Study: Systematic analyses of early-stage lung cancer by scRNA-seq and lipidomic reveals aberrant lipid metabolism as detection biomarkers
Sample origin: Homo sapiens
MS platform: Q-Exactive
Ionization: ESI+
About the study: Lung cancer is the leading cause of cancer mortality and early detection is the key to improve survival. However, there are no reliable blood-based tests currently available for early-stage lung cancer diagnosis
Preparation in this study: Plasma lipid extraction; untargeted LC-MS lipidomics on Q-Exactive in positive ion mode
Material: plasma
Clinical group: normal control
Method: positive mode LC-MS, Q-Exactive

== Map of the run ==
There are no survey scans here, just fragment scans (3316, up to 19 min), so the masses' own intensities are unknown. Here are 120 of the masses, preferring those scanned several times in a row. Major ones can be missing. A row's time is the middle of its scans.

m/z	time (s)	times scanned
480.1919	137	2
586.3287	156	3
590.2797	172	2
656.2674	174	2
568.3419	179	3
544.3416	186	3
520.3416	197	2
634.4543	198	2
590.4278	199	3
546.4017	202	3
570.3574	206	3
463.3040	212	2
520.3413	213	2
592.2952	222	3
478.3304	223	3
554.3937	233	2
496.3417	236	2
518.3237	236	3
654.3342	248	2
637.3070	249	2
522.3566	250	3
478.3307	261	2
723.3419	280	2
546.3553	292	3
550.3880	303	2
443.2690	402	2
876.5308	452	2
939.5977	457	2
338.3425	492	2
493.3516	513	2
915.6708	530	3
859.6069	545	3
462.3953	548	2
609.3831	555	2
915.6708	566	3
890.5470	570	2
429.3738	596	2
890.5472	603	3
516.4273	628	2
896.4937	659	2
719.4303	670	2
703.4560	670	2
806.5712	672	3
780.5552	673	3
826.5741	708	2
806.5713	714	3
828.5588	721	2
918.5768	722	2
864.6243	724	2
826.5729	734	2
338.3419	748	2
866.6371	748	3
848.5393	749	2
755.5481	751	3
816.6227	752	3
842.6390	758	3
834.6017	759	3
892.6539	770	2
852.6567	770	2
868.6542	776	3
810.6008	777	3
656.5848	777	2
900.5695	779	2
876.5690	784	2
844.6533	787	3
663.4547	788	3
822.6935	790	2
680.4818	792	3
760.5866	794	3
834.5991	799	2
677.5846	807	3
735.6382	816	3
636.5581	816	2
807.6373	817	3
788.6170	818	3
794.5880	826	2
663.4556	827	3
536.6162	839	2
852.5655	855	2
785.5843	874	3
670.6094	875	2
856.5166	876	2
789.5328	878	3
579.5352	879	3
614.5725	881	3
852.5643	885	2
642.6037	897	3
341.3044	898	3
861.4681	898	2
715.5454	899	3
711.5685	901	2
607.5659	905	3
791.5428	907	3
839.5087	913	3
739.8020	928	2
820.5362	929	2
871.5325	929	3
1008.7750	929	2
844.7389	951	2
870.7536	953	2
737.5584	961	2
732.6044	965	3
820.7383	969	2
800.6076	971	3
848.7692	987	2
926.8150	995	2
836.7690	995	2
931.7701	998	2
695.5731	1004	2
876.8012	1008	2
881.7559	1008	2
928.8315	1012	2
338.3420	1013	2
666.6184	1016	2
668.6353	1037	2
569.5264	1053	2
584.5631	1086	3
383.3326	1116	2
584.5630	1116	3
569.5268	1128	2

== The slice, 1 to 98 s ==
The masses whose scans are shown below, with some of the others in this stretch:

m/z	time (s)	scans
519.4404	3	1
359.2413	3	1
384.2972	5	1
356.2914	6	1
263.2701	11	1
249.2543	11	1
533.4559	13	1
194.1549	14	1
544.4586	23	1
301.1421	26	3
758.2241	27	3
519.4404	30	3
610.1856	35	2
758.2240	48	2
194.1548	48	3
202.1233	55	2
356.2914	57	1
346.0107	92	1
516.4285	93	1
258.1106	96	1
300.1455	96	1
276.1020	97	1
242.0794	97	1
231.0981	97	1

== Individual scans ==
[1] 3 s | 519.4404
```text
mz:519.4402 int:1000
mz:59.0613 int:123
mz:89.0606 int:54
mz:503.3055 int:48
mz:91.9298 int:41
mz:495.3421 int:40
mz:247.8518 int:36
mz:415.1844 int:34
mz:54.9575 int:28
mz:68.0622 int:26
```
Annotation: The ion is C31H60NaO4+. Another ion of the same compound would help confirm this.

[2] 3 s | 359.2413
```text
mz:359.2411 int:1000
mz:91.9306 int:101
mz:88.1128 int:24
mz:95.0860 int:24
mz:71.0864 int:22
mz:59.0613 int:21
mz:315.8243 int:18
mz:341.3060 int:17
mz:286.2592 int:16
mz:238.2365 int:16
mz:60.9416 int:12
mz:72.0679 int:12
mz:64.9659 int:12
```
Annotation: The ion is C17H36NaO6+. Another ion of the same compound would help confirm this.

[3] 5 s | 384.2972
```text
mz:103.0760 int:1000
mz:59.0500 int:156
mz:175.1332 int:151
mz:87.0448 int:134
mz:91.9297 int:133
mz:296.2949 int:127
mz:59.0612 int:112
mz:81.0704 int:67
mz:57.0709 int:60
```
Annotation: Ion C18H42NO7+, likely [M+NH4]+ of C18H38O7; structure open. Class: Organooxygen compounds. A better scan would help confirm this.
Assigned peaks:
- 57.0709: C4H9+
- 59.0500: C3H7O+
- 81.0704: C6H9+
- 87.0448: C4H7O2+
- 103.0760: C5H11O2+
- 175.1332: C9H19O3+
Chance of each structure for C18H38O7 [M+NH4]+:
- 0.17 CCCCOCCOCCOCOCOCCOCCOCCCC (in silico)
- 0.83 not listed

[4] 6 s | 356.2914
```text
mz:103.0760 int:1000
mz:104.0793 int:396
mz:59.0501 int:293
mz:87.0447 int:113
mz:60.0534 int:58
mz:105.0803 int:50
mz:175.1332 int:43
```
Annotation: Fragments with one fitting formula: 87.0447 C4H7O2+, 59.0501 C3H7O+.

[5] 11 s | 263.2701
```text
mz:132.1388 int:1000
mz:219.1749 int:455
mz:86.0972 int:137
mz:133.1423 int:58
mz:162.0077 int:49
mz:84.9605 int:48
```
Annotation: Tentative composition C14H35N2O2+.
Assigned peaks:
- 86.0972: C5H12N+
- 132.1388: C7H18NO+

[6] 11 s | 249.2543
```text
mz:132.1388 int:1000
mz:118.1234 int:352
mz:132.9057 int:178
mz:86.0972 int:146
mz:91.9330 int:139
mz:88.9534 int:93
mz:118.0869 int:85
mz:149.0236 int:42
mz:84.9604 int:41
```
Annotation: Fragments with one fitting formula: 132.1388 C7H18NO+, 118.1234 C6H16NO+.

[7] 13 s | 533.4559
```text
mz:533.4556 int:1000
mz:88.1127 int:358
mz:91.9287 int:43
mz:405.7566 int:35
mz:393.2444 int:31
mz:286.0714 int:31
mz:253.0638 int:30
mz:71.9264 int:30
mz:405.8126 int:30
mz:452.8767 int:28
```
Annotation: The ion is C32H62NaO4+. Another ion of the same compound would help confirm this.

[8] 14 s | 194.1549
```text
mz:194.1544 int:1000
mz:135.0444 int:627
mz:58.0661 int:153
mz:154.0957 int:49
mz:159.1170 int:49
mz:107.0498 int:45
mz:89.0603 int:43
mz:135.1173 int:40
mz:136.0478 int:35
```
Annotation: Ion C12H20NO+, likely [M+H]+ of C12H19NO; structure open.

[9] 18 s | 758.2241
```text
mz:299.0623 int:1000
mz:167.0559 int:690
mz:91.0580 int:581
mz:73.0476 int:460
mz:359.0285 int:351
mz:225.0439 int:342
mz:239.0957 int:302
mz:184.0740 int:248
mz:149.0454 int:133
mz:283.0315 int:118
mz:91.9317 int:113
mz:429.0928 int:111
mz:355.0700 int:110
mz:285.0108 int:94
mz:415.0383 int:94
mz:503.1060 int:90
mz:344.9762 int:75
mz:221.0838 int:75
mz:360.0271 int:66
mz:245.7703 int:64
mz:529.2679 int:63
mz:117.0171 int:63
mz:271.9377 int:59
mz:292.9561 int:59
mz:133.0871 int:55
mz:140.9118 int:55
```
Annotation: Likely siloxane background ion.

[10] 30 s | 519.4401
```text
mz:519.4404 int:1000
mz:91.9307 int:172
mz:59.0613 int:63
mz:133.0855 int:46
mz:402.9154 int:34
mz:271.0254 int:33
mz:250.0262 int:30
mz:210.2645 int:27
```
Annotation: The ion is C31H60NaO4+. Another ion of the same compound would help confirm this.

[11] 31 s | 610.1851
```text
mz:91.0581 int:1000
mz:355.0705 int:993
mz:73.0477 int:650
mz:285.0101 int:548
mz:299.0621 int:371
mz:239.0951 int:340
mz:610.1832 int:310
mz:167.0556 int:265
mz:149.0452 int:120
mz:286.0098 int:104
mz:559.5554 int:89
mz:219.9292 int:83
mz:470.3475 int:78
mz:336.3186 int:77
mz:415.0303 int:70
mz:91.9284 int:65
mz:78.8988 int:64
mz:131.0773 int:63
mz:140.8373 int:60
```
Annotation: Likely siloxane background ion.

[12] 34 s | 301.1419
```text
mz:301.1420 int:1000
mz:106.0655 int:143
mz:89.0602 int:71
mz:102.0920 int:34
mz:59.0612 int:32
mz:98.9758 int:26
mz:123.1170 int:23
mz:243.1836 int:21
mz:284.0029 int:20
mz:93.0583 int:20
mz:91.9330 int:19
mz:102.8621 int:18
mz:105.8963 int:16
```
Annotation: Tentative formulas, best first: C14H17N6O2+, score 0.09. Fragments with one fitting formula: 123.1170 C9H15+, 106.0655 C7H8N+, 89.0602 C4H9O2+, 59.0612 C2H7N2+. Commonly read as 89.0602 (polyethylene glycol unit), though other structures fit.

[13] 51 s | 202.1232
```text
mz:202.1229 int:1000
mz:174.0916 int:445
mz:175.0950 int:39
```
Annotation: Tentatively 6-ethoxy-2,4-dimethylquinoline, CCOc1ccc2nc(C)cc(C)c2c1 (C13H15NO, [M+H]+).
Assigned peaks:
- 174.0916: C11H12NO+ (C2H4 lost)
- 202.1229: precursor
Chance of each structure for C13H15NO [M+H]+:
- 0.67 6-ethoxy-2,4-dimethylquinoline, CCOc1ccc2nc(C)cc(C)c2c1
- 0.33 not listed

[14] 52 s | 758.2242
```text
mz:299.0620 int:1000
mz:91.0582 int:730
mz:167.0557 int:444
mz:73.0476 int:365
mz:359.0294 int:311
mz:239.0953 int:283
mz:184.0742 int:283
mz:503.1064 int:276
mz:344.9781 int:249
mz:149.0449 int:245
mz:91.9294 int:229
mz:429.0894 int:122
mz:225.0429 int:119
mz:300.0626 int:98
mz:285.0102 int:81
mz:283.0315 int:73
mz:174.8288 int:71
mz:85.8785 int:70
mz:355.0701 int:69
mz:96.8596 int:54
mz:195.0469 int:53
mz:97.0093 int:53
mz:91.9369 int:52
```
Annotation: Likely siloxane background ion.

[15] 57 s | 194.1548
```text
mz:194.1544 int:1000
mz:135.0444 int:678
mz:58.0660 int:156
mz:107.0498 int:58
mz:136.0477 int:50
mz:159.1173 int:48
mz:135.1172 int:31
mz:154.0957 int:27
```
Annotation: Ion C12H20NO+, likely [M+H]+ of C12H19NO; structure open.

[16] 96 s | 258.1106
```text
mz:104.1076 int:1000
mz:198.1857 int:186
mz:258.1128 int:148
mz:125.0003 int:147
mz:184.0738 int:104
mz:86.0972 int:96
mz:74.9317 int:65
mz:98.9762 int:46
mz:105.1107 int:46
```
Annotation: Level 3: C8H21NO6P | [M]+ | Glycero-3-phosphocholine or isomer | C[N+](C)(C)CCOP(=O)(O)OCC(O)CO. Compound class: Lipids and lipid-like molecules / Glycerophospholipids.
Assigned peaks:
- 86.0972: C5H12N+
- 104.1076: C5H14NO+
- 125.0003: C2H6O4P+
- 184.0738: C5H15NO4P+ (C3H6O2 lost)
- 258.1128: precursor

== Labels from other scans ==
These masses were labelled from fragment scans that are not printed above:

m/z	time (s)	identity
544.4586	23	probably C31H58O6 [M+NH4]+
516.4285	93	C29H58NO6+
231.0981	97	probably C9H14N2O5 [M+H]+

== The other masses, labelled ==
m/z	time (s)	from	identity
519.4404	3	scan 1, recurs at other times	probably C31H60NaO4+ (perhaps background, or a peak's tail)
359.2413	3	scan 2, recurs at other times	probably C17H36NaO6+ (perhaps background, or a peak's tail)
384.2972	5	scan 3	probably C18H38O7 [M+NH4]+
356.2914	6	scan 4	unlabelled
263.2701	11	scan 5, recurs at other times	tentatively C14H35N2O2+ (perhaps background, or a peak's tail)
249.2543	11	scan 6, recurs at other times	unlabelled (perhaps background, or a peak's tail)
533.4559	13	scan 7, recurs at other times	probably C32H62NaO4+ (perhaps background, or a peak's tail)
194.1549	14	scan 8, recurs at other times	probably C12H19NO [M+H]+ (perhaps background, or a peak's tail)
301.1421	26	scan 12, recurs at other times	unlabelled (perhaps background, or a peak's tail)
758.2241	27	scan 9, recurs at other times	probably a siloxane background ion (perhaps background, or a peak's tail)
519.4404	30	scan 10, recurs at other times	probably C31H60NaO4+ (perhaps background, or a peak's tail)
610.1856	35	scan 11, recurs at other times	probably a siloxane background ion (perhaps background, or a peak's tail)
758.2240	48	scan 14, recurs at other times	probably a siloxane background ion (perhaps background, or a peak's tail)
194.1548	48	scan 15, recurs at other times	probably C12H19NO [M+H]+ (perhaps background, or a peak's tail)
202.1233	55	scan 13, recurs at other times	tentatively 6-ethoxy-2,4-dimethylquinoline, C13H15NO [M+H]+ (perhaps background, or a peak's tail)
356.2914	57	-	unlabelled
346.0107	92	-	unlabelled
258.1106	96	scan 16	tentatively Glycero-3-phosphocholine or an isomer, C8H21NO6P [M]+
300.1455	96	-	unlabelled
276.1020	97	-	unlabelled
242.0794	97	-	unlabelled